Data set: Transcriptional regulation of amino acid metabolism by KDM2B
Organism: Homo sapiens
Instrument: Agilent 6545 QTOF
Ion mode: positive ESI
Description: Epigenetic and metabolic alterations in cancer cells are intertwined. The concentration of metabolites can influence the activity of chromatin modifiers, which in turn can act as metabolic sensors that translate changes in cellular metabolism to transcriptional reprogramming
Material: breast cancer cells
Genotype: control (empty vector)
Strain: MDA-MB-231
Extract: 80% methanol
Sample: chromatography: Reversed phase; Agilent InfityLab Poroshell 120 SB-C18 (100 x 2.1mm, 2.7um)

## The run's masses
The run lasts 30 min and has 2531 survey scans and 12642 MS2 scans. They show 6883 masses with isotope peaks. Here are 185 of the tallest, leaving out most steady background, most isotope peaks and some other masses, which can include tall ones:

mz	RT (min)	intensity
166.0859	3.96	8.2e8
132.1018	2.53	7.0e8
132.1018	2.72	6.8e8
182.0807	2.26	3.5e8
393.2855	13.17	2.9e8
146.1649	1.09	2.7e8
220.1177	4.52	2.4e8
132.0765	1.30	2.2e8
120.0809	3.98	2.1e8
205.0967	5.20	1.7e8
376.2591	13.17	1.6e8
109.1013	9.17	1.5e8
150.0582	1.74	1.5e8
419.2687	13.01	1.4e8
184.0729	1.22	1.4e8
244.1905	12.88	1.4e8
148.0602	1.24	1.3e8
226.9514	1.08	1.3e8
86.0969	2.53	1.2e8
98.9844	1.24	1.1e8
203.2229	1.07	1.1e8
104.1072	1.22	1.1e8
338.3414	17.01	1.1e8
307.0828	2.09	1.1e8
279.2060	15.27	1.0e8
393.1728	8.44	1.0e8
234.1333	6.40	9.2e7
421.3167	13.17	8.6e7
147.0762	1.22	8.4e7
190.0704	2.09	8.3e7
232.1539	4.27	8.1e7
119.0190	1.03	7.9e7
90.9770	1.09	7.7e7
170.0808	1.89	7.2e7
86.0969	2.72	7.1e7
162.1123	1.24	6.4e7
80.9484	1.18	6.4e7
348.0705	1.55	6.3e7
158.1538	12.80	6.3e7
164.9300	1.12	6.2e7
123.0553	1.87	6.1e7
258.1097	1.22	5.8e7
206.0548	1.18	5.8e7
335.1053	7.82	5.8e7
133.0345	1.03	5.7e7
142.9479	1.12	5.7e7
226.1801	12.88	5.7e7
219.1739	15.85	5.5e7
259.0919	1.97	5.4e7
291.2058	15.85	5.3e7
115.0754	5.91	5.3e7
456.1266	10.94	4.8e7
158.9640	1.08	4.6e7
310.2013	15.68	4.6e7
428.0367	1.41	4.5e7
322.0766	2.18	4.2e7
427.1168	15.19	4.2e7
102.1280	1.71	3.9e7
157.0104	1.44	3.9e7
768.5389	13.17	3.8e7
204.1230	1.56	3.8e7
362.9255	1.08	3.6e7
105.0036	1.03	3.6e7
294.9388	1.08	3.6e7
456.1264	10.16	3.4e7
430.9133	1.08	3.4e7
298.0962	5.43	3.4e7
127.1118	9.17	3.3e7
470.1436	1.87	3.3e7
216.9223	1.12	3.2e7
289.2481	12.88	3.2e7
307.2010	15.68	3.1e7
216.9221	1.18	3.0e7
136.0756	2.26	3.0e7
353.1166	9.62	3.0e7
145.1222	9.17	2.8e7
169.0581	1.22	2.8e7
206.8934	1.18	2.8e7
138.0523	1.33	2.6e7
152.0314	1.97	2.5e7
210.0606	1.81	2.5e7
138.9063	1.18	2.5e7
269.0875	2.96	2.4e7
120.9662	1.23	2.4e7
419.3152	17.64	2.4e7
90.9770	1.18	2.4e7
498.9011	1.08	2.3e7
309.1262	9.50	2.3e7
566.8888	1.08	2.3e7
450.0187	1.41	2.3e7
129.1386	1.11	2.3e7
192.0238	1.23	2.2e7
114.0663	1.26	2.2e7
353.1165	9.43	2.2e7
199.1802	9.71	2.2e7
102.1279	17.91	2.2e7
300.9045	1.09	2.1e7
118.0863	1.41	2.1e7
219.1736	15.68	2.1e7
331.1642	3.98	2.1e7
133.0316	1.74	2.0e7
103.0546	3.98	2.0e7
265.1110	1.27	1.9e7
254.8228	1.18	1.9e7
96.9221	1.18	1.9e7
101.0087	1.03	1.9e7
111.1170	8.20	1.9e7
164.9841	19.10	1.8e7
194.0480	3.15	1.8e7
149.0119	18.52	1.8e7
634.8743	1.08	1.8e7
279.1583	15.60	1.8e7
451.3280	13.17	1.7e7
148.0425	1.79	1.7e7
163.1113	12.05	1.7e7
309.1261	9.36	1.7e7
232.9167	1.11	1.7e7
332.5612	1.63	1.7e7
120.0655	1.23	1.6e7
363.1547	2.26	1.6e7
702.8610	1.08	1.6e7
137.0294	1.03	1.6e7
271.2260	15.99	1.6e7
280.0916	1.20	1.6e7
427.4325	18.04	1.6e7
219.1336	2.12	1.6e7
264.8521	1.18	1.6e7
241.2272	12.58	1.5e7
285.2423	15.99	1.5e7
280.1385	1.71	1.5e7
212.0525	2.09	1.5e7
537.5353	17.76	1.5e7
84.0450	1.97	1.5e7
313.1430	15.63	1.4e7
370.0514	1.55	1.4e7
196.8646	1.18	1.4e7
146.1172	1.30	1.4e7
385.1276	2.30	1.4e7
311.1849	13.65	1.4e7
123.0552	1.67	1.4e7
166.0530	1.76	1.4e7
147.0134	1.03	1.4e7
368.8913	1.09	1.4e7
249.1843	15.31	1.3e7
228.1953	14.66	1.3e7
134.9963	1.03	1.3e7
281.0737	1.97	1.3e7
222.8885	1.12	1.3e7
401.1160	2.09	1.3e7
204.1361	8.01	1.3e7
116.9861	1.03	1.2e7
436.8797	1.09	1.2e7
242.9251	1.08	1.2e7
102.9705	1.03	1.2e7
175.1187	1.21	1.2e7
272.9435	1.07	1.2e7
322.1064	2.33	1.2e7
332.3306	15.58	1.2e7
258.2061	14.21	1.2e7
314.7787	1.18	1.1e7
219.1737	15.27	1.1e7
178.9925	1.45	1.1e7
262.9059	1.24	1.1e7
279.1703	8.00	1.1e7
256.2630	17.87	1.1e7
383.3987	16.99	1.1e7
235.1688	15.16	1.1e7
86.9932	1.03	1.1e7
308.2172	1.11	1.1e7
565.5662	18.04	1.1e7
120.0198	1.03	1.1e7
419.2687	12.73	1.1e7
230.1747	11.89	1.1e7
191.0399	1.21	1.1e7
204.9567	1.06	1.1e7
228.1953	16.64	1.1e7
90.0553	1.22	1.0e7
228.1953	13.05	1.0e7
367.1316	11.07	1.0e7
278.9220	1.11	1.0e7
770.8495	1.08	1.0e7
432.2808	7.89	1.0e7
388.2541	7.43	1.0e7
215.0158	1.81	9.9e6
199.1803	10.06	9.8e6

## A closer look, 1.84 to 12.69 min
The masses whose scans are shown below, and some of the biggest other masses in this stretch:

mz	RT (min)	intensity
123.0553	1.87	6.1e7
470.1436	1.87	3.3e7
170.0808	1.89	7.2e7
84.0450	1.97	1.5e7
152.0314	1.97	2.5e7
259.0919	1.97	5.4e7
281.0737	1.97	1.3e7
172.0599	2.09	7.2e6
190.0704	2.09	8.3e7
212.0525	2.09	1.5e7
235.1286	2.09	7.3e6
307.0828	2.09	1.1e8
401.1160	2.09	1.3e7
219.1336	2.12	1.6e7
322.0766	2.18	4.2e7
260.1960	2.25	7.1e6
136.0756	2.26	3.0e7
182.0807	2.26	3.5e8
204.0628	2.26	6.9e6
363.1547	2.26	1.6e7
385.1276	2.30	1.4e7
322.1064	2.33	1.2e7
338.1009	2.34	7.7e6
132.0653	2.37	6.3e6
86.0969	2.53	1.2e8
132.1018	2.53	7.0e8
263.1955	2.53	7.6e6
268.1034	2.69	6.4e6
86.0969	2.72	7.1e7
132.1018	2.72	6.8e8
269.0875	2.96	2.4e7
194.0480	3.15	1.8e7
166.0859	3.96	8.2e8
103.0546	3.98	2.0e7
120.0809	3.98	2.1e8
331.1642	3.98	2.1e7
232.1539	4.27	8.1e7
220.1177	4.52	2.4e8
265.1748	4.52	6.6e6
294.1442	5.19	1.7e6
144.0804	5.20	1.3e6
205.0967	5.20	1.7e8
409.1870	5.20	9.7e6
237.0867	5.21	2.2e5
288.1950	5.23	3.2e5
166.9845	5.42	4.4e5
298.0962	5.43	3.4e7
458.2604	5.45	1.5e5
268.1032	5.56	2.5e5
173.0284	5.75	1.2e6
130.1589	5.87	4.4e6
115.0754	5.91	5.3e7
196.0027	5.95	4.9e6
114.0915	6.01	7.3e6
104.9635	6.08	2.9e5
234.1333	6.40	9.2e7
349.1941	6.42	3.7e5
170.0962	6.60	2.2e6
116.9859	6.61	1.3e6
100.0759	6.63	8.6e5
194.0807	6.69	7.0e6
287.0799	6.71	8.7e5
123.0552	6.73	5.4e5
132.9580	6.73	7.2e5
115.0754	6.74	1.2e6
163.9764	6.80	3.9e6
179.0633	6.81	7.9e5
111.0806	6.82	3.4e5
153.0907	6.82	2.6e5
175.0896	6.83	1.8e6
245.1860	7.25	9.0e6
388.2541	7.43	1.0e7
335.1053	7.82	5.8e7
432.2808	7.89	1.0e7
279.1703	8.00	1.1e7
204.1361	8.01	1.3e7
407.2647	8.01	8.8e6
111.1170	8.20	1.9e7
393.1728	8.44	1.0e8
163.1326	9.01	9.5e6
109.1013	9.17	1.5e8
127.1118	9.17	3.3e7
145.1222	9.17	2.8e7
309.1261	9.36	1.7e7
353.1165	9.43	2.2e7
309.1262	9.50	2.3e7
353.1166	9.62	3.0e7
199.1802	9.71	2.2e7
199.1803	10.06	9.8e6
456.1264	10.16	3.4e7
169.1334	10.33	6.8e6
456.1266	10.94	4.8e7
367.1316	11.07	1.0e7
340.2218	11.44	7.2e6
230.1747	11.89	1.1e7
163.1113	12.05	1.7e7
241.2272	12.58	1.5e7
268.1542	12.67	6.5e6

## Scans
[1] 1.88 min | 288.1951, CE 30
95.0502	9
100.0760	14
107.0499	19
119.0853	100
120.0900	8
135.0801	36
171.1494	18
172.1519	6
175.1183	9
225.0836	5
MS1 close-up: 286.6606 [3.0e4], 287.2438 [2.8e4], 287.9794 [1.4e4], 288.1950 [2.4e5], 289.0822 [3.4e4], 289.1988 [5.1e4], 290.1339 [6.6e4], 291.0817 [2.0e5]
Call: Likely formula C18H22O2 ([M+NH4]+, ion C18H26NO2+).
Peak formulas, by exact mass:
135.0801 C9H11O+
119.0853 C9H11+
107.0499 C7H7O+
95.0502 C6H7O+

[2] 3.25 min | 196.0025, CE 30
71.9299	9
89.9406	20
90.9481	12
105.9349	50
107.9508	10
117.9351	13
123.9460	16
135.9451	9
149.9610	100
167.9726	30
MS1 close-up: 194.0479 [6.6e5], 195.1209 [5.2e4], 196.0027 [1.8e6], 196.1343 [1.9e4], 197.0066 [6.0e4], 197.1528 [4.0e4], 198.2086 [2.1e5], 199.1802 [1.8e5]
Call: Likely inorganic or metal-containing ion.

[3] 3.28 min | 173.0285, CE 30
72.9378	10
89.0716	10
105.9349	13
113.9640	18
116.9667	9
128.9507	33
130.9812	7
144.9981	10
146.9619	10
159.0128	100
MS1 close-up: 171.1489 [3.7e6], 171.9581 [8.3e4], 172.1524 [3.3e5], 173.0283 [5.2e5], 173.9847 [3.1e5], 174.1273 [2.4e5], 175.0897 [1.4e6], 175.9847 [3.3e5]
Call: Likely inorganic or metal-containing ion.

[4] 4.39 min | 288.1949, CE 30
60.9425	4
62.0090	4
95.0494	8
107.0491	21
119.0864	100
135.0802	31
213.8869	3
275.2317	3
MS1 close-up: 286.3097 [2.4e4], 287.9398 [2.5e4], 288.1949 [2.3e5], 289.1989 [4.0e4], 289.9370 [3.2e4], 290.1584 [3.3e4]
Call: Likely formula C18H22O2 ([M+NH4]+, ion C18H26NO2+). Class: Benzene and substituted derivatives.
Structure candidates for C18H22O2 [M+NH4]+, most likely first:
Dicumyl peroxide, CC(C)(OOC(C)(C)c1ccccc1)c1ccccc1 10%
something else 90%
Peak formulas, by exact mass:
135.0802 C9H11O+
119.0864 C9H11+
107.0491 C7H7O+
95.0494 C6H7O+

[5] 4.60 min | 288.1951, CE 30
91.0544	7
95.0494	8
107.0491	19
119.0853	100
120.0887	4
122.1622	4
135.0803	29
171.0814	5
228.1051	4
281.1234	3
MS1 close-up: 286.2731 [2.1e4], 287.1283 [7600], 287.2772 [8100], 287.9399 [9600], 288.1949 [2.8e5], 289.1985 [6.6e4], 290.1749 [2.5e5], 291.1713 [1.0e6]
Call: Likely formula C18H22O2 ([M+NH4]+, ion C18H26NO2+).
Structure candidates for C18H22O2 [M+NH4]+, most likely first:
Dicumyl peroxide, CC(C)(OOC(C)(C)c1ccccc1)c1ccccc1 10%
something else 90%
Peak formulas, by exact mass:
171.0814 C12H11O+
135.0803 C9H11O+
119.0853 C9H11+
107.0491 C7H7O+
95.0494 C6H7O+
91.0544 C7H7+

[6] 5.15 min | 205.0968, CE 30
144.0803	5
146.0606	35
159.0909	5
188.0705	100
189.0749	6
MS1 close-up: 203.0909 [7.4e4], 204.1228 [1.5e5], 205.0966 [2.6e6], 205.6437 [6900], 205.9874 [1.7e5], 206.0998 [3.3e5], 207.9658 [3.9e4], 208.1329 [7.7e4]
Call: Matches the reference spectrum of Tryptophan. Formula C11H12N2O2, ion [M+H]+, structure NC(Cc1c[nH]c2ccccc12)C(=O)O. The isomer O=C(O)CNCc1c[nH]c2ccccc12 fits about as well.
Peak formulas, by exact mass:
188.0705 C11H10NO2+ loss of NH3
146.0606 C9H8NO+ loss of C2H5NO

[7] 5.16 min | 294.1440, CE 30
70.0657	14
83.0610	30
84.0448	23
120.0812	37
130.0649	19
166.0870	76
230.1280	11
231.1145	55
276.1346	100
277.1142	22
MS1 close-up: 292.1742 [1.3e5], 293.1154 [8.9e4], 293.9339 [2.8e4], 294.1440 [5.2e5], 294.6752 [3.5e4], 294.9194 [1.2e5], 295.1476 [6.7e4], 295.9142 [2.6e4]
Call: Likely formula C14H19N3O4 ([M+H]+, ion C14H20N3O4+).
Structure candidates for C14H19N3O4 [M+H]+, most likely first:
Gln-Phe, NC(=O)CCC(N)C(=O)NC(Cc1ccccc1)C(=O)O 49%
something else 51%
Peak formulas, by exact mass:
276.1346 C14H18N3O3+ loss of H2O
231.1145 C13H15N2O2+ loss of CH5NO2
166.0870 C9H12NO2+
130.0649 C9H8N+
120.0812 C8H10N+
84.0448 C4H6NO+
83.0610 C4H7N2+
70.0657 C4H8N+

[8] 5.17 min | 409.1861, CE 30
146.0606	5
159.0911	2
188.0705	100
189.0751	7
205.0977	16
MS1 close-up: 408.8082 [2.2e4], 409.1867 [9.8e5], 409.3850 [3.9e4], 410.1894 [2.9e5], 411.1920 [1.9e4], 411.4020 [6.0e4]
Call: Comes out with scan 6, and together they fit one molecule, C11H12N2O2, as [M+H]+ there and [2M+H]+ here. The ion is then C22H25N4O4+.
Peak formulas, by exact mass:
205.0977 C11H13N2O2+
188.0705 C11H10NO2+
146.0606 C9H8NO+

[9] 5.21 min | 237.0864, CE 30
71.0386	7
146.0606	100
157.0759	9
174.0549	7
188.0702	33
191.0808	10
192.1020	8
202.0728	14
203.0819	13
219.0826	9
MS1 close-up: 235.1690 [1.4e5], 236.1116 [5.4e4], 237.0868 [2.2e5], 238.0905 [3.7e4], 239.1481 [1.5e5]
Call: Likely formula C11H12N2O4 ([M+H]+, ion C11H13N2O4+).
Structure candidates for C11H12N2O4 [M+H]+, most likely first:
Formylkynurenine, NC(CC(=O)c1ccccc1NC=O)C(=O)O 33%
3-(3-hydroxy-2-oxo-2,3-dihydro-1H-indol-3-yl)-alanine, NC(CC1(O)C(=O)Nc2ccccc21)C(=O)O 10%
4-(2-aminophenyl)-2-formamido-4-oxobutanoic acid, Nc1ccccc1C(=O)CC(NC=O)C(=O)O 3%
something else 54%
Peak formulas, by exact mass:
174.0549 C10H8NO2+ loss of CH5NO2
157.0759 C10H9N2+ loss of CH4O4
146.0606 C9H8NO+ loss of C2H5NO3

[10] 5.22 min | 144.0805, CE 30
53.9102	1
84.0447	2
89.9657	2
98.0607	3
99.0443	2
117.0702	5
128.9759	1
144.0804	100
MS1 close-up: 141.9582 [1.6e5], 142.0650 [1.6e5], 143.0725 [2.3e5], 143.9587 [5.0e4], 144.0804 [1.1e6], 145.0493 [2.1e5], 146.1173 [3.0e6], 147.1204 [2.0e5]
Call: Ion formula C10H10N+; adduct and structure open.

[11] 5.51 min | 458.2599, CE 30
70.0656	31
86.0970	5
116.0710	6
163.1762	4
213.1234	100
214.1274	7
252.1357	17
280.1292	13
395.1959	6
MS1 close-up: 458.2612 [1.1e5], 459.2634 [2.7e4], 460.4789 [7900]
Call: Best ion formula, uncertain: C20H36N5O7+.
Peak formulas, by exact mass:
252.1357 C12H18N3O3+
213.1234 C10H17N2O3+
116.0710 C5H10NO2+
86.0970 C5H12N+
70.0656 C4H8N+

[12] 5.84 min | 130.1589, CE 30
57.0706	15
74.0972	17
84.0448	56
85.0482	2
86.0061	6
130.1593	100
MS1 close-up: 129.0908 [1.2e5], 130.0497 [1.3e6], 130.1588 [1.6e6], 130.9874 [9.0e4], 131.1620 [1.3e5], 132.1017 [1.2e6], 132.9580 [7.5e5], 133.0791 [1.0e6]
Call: Ion formula C8H20N+; adduct and structure open.

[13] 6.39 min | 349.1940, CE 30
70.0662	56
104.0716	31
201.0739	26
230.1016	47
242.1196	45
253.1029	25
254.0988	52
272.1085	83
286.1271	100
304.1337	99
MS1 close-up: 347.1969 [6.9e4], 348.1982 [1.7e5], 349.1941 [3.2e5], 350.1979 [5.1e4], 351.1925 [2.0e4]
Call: Not annotated.

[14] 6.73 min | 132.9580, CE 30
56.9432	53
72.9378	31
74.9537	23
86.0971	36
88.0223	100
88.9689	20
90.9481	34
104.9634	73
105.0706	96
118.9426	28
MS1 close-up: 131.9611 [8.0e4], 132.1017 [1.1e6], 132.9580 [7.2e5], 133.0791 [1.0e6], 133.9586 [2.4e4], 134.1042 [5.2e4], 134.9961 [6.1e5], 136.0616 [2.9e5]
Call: Likely inorganic or metal-containing ion. The spectrum may be mixed.

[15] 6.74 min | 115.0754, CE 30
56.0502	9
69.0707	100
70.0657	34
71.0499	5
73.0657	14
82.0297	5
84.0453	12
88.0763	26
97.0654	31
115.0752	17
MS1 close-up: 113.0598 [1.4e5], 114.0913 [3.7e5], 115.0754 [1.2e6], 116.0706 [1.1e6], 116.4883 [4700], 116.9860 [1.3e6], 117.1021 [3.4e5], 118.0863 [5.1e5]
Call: Losses from the precursor: H2O to 97.0654, C2H2O to 73.0657, CH2O2 to 69.0707. Low-mass fragments fit 97.0654 C6H9O+, 71.0499 C4H7O+, 70.0657 C4H8N+, 56.0502 C3H6N+.

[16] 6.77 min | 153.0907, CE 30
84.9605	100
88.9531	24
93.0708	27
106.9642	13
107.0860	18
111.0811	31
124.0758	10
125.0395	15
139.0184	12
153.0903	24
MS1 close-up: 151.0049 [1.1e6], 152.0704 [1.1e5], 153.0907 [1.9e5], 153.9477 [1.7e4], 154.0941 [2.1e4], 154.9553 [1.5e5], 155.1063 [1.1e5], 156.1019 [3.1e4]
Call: Likely formula C9H12O2 ([M+H]+, ion C9H13O2+). Some main peaks are unassigned, so the spectrum may be mixed.

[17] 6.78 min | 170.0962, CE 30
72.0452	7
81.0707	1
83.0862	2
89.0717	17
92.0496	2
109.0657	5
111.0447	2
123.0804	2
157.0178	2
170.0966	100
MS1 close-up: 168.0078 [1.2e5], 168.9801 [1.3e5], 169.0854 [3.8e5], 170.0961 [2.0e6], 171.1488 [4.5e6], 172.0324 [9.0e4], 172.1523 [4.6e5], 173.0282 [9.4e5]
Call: Ion formula C12H12N+; adduct and structure open.

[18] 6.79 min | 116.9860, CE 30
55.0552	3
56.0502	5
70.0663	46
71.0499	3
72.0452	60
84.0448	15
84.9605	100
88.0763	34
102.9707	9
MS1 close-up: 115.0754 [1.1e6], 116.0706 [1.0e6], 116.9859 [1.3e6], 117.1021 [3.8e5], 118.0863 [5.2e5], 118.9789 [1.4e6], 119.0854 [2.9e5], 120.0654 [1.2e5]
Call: Losses from the precursor: CH4O to 84.9605.

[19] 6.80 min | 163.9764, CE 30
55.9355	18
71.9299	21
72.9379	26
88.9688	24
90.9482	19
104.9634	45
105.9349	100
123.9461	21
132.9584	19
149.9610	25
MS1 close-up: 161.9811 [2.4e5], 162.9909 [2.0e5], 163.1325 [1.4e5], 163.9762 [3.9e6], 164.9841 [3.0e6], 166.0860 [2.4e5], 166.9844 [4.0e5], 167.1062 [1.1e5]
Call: Likely inorganic or metal-containing ion.

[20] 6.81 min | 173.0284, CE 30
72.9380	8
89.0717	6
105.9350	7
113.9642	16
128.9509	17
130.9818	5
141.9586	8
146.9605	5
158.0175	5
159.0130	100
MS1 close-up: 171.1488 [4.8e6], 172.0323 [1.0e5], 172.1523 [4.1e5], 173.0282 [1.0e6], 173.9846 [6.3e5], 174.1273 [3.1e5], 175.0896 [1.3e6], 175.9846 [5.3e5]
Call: Likely inorganic or metal-containing ion.

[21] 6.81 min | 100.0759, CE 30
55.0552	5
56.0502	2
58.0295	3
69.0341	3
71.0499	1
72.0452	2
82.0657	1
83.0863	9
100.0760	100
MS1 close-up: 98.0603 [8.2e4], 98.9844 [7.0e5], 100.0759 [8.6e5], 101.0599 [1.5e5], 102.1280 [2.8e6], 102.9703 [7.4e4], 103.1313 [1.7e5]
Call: Best ion formula, uncertain: C5H10NO+.
Peak formulas, by exact mass:
100.0760 precursor
82.0657 C5H8N+ loss of H2O
72.0452 C3H6NO+ loss of C2H4
71.0499 C4H7O+ loss of CH3N
69.0341 C4H5O+ loss of CH5N
58.0295 C2H4NO+ loss of C3H6
56.0502 C3H6N+ loss of C2H4O
55.0552 C4H7+ loss of CH3NO

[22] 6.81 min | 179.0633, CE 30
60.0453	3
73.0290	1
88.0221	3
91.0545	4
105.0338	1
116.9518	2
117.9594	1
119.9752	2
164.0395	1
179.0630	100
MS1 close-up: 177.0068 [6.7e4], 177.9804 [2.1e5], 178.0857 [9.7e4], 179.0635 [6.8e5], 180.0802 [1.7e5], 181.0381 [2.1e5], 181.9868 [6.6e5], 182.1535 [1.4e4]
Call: Likely inorganic or metal-containing ion. This scan alone may not settle the call.

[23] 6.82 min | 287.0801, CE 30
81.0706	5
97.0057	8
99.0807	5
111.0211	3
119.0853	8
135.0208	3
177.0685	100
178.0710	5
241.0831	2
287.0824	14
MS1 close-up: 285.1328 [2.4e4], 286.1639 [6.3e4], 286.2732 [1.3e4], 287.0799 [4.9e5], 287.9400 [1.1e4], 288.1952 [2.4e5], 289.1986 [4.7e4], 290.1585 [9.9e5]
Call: [M+H]+ of C9H20O6P2, probably CCC1(COP(C)(=O)OC)COP(C)(=O)OC1.
Structure candidates for C9H20O6P2 [M+H]+, most likely first:
CCC1(COP(C)(=O)OC)COP(C)(=O)OC1 77%
something else 23%
Peak formulas, by exact mass:
287.0824 precursor
177.0685 C7H14O3P+ (*CC1(CC)COP(C)(=O)OC1)
119.0853 C9H11+
99.0807 C6H11O+
97.0057 CH6O3P+
81.0706 C6H9+

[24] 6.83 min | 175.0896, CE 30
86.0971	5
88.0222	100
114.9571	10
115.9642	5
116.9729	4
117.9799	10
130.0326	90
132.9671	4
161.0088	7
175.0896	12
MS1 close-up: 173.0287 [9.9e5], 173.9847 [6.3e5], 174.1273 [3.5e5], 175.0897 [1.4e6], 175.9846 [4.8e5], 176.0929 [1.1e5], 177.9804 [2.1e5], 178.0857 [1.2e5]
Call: Likely formula C7H14N2OS ([M+H]+, ion C7H15N2OS+).
Structure candidates for C7H14N2OS [M+H]+, most likely first:
N,N-dimethylmorpholine-4-carbothioamide, CN(C)C(=S)N1CCOCC1 37%
something else 63%
Peak formulas, by exact mass:
175.0896 precursor
130.0326 C5H8NOS+ loss of C2H7N
88.0222 C3H6NS+ loss of C4H9NO
86.0971 C5H12N+ loss of C2H3NOS

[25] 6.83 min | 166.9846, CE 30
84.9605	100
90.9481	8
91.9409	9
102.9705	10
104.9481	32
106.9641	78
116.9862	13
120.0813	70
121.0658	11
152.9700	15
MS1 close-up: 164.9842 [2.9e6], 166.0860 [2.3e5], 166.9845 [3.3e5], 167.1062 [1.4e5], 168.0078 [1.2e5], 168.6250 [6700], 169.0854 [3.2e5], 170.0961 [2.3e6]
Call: Likely inorganic or metal-containing ion.

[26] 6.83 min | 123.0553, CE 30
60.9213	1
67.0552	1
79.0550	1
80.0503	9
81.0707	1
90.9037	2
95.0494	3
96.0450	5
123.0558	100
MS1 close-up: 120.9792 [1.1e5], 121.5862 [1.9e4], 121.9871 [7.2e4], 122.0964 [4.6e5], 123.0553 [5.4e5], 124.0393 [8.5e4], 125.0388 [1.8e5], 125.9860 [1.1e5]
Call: [M+H]+ of C6H6N2O; probably Nicotinamide, NC(=O)c1cccnc1 or a near isomer. Class: Pyridines and derivatives.
Structure candidates for C6H6N2O [M+H]+, most likely first:
Nicotinamide, NC(=O)c1cccnc1 44%
Isonicotinamide, NC(=O)c1ccncc1 5%
something else 51%
Peak formulas, by exact mass:
123.0558 precursor
96.0450 C5H6NO+ loss of HCN
80.0503 C5H6N+ loss of HNCO
67.0552 C5H7+ loss of CN2O

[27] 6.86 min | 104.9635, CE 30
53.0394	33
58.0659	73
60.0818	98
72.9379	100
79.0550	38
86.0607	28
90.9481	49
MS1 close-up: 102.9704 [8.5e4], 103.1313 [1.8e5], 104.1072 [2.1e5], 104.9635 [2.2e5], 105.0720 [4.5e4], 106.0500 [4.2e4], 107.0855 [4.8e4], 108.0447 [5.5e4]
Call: Likely iron adduct ion: FeCH5O2+.

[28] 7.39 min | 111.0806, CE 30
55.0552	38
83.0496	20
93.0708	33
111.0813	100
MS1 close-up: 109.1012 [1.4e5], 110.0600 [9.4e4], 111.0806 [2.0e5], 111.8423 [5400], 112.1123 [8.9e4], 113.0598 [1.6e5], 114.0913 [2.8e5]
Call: Likely formula C7H10O ([M+H]+, ion C7H11O+).
Structure candidates for C7H10O [M+H]+, most likely first:
2-Propylfuran, CCCc1ccco1 7%
cyclohepta-1,3-dien-1-ol, OC1=CC=CCCC1 3%
something else 90%
Peak formulas, by exact mass:
111.0813 precursor
93.0708 C7H9+ loss of H2O
83.0496 C5H7O+ loss of C2H4
55.0552 C4H7+ loss of C3H4O

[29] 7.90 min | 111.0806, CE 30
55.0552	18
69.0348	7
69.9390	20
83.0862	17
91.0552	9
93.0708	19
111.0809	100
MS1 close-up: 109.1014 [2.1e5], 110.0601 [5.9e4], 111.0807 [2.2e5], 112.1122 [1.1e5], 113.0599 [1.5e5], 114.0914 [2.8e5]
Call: Likely formula C7H10O ([M+H]+, ion C7H11O+).
Peak formulas, by exact mass:
111.0809 precursor
93.0708 C7H9+ loss of H2O
83.0862 C6H11+ loss of CO
55.0552 C4H7+ loss of C3H4O

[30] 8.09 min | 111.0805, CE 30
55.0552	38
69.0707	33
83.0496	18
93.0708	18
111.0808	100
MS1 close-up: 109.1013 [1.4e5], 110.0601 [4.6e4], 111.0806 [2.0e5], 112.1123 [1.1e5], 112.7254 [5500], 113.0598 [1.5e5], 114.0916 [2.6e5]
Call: Likely formula C7H10O ([M+H]+, ion C7H11O+).
Peak formulas, by exact mass:
111.0808 precursor
93.0708 C7H9+ loss of H2O
83.0496 C5H7O+ loss of C2H4
69.0707 C5H9+ loss of C2H2O
55.0552 C4H7+ loss of C3H4O

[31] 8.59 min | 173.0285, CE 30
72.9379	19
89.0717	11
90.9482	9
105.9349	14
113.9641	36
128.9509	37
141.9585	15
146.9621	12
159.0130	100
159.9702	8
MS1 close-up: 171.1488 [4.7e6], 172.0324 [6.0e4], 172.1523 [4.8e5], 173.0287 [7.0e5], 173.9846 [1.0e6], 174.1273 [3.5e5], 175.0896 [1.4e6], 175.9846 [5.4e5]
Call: Likely inorganic or metal-containing ion.

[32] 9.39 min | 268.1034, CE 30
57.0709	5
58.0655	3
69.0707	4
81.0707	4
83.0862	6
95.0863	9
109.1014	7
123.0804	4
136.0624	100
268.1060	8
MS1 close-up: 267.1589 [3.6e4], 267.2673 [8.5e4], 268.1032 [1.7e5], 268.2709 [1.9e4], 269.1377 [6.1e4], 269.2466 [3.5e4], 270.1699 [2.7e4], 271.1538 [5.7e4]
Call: [M+H]+ of C10H13N5O4; probably Adenosine, Nc1ncnc2c1ncn2C1OC(CO)C(O)C1O or a near isomer. Class: Purine nucleosides.
Structure candidates for C10H13N5O4 [M+H]+, most likely first:
Adenosine, Nc1ncnc2c1ncn2C1OC(CO)C(O)C1O 39%
something else 61%
Peak formulas, by exact mass:
268.1060 precursor
136.0624 C5H6N5+
95.0863 C7H11+
83.0862 C6H11+
81.0707 C6H9+
57.0709 C4H9+

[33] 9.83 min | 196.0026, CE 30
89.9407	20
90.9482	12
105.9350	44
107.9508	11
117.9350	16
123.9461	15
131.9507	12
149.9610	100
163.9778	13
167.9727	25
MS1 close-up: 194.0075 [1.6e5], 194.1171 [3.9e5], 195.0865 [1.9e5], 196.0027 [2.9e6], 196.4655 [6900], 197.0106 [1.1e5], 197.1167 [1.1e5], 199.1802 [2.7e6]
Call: Likely inorganic or metal-containing ion.

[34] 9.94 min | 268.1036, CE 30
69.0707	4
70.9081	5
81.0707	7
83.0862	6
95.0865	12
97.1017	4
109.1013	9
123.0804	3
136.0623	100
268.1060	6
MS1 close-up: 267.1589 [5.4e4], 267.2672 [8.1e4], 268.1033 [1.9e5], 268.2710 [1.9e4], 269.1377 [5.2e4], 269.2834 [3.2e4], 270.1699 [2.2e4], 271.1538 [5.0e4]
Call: [M+H]+ of C10H13N5O4; probably Adenosine, Nc1ncnc2c1ncn2C1OC(CO)C(O)C1O or a near isomer.
Structure candidates for C10H13N5O4 [M+H]+, most likely first:
Adenosine, Nc1ncnc2c1ncn2C1OC(CO)C(O)C1O 39%
something else 61%
Peak formulas, by exact mass:
268.1060 precursor
136.0623 C5H6N5+
95.0865 C7H11+
83.0862 C6H11+
81.0707 C6H9+

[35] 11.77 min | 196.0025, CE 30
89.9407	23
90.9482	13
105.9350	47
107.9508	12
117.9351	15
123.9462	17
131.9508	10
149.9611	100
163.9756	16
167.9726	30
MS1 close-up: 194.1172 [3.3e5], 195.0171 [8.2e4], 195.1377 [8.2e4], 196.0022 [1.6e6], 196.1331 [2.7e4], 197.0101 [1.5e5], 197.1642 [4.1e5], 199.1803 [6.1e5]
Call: Likely inorganic or metal-containing ion.

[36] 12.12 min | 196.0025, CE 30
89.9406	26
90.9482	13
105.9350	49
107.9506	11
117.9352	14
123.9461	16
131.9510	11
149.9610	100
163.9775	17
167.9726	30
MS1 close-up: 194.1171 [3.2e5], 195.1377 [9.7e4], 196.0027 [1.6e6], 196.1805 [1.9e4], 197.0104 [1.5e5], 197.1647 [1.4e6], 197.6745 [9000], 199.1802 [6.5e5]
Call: Likely inorganic or metal-containing ion.

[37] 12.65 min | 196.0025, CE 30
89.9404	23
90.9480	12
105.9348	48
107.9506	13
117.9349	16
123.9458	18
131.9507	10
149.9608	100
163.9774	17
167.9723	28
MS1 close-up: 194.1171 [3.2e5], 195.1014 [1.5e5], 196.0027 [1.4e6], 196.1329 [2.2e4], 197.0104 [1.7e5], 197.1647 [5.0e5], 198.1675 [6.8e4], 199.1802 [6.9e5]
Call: Likely inorganic or metal-containing ion.

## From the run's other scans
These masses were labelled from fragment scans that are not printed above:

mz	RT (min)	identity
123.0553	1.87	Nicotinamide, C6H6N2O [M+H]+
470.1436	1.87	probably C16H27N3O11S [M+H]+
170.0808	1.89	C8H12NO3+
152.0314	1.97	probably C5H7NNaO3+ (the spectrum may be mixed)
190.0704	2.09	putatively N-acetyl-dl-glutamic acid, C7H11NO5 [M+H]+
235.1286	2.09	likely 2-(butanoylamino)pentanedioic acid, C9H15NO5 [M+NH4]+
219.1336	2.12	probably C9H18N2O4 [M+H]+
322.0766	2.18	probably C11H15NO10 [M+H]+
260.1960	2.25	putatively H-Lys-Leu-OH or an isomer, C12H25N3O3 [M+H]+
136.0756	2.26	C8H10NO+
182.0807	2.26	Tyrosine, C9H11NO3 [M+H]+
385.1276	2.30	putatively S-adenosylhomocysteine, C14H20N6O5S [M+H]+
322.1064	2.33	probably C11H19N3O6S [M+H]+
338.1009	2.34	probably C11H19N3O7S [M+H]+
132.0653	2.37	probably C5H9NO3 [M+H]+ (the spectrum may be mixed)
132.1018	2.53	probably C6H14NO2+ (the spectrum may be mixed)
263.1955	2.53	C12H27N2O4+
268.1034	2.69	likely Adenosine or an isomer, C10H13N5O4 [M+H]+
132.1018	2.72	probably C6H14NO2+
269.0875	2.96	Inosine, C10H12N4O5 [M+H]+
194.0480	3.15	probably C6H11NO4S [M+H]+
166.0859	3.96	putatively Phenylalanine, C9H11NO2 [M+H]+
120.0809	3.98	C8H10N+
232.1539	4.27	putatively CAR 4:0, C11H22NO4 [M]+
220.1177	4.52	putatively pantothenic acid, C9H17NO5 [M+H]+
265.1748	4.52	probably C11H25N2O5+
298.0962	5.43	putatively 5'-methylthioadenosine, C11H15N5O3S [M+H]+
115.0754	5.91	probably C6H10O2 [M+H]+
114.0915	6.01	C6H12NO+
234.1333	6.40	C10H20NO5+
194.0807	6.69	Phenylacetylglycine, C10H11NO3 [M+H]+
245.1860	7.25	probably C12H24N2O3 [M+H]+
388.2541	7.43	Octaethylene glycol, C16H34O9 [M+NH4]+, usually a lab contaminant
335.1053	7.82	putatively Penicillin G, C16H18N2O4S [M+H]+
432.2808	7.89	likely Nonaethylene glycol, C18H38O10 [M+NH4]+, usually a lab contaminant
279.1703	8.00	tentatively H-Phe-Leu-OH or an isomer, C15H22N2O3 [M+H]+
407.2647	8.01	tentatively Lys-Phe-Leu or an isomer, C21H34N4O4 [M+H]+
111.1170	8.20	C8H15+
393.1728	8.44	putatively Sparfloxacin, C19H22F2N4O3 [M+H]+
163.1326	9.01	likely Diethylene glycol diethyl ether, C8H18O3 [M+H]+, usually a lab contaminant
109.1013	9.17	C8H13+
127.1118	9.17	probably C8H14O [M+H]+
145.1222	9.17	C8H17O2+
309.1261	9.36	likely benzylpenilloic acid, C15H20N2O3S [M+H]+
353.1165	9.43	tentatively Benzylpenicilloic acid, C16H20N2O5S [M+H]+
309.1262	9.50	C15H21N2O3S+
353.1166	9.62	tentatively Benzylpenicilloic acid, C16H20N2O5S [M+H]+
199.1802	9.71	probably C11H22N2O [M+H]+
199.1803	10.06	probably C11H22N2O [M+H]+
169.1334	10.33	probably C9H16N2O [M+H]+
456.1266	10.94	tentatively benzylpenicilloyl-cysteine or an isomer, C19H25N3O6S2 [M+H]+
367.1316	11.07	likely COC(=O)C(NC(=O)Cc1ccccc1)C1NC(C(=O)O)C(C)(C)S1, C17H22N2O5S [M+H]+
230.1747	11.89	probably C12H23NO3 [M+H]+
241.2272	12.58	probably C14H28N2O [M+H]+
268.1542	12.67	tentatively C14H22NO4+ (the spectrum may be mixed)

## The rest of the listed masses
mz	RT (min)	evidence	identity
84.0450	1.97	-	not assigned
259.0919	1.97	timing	probably [2M+H]+ of the molecule that gives 152.0314 (C5H7NO3)
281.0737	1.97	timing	probably [2M+Na]+ of the molecule that gives 152.0314 (C5H7NO3)
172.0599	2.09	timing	probably [M+H-H2O]+ of the molecule that gives 190.0704 (putatively N-acetyl-dl-glutamic acid)
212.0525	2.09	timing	probably [M+Na]+ of the molecule that gives 190.0704 (putatively N-acetyl-dl-glutamic acid)
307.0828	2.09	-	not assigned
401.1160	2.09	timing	probably [2M+Na]+ of the molecule that gives 190.0704 (putatively N-acetyl-dl-glutamic acid)
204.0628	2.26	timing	probably [M+Na]+ of the molecule that gives 182.0807 (Tyrosine)
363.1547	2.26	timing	probably [2M+H]+ of the molecule that gives 182.0807 (Tyrosine)
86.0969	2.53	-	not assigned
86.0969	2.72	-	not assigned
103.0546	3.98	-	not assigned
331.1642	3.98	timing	probably [2M+H]+ of the molecule that gives 166.0859 (putatively Phenylalanine)
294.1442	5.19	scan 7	probably C14H19N3O4 [M+H]+
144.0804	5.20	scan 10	probably C10H10N+
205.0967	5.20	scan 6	putatively Tryptophan or an isomer, C11H12N2O2 [M+H]+
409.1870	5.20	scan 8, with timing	probably [2M+H]+ of the molecule that gives 205.0967 (putatively Tryptophan or an isomer)
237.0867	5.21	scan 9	probably C11H12N2O4 [M+H]+
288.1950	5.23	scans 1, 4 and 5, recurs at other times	probably C18H22O2 [M+NH4]+ (perhaps background, or a peak's tail)
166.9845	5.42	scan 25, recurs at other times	probably an inorganic or metal-containing ion (perhaps background, or a peak's tail)
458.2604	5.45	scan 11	tentatively C20H36N5O7+
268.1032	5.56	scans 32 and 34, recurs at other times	likely Adenosine or an isomer, C10H13N5O4 [M+H]+ (perhaps background, or a peak's tail)
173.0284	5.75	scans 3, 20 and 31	probably an inorganic or metal-containing ion
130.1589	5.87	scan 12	probably C8H20N+
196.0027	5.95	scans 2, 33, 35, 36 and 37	probably an inorganic or metal-containing ion
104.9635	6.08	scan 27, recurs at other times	probably an iron adduct ion (perhaps background, or a peak's tail)
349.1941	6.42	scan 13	not assigned
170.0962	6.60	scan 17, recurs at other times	probably C12H12N+ (perhaps background, or a peak's tail)
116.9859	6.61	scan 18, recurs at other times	not assigned (perhaps background, or a peak's tail)
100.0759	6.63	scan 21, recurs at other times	tentatively C5H10NO+ (perhaps background, or a peak's tail)
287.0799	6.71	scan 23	likely CCC1(COP(C)(=O)OC)COP(C)(=O)OC1, C9H20O6P2 [M+H]+, usually a lab contaminant
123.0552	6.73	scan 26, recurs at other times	likely Nicotinamide or an isomer, C6H6N2O [M+H]+ (perhaps background, or a peak's tail)
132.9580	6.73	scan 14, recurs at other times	probably an inorganic or metal-containing ion (perhaps background, or a peak's tail)
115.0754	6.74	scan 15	not assigned
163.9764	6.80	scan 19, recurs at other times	probably an inorganic or metal-containing ion (perhaps background, or a peak's tail)
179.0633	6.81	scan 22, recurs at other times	probably an inorganic or metal-containing ion (perhaps background, or a peak's tail)
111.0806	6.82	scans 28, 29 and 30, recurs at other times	probably C7H10O [M+H]+ (perhaps background, or a peak's tail)
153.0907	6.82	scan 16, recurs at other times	probably C9H12O2 [M+H]+ (the spectrum may be mixed) (perhaps background, or a peak's tail)
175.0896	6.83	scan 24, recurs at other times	probably C7H14N2OS [M+H]+ (perhaps background, or a peak's tail)
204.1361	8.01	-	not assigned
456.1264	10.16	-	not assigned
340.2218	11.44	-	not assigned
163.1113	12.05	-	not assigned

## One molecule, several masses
- At 1.97 min, 3 masses probably come from one molecule, C5H7NO3: 152.0314 [M+Na]+, 259.0919 [2M+H]+ and 281.0737 [2M+Na]+.
- At 2.09 min, 4 masses probably come from one molecule, putatively N-acetyl-dl-glutamic acid (C7H11NO5): 190.0704 [M+H]+, 212.0525 [M+Na]+, 172.0599 [M+H-H2O]+ and 401.1160 [2M+Na]+.
- At 2.26 min, 3 masses probably come from one molecule, Tyrosine (C9H11NO3): 182.0807 [M+H]+, 204.0628 [M+Na]+ and 363.1547 [2M+H]+.
- At 3.96 min, 2 masses probably come from one molecule, putatively Phenylalanine (C9H11NO2): 166.0859 [M+H]+ and 331.1642 [2M+H]+.
- At 5.20 min, 2 masses probably come from one molecule, putatively Tryptophan or an isomer (C11H12N2O2): 205.0967 [M+H]+ and 409.1870 [2M+H]+.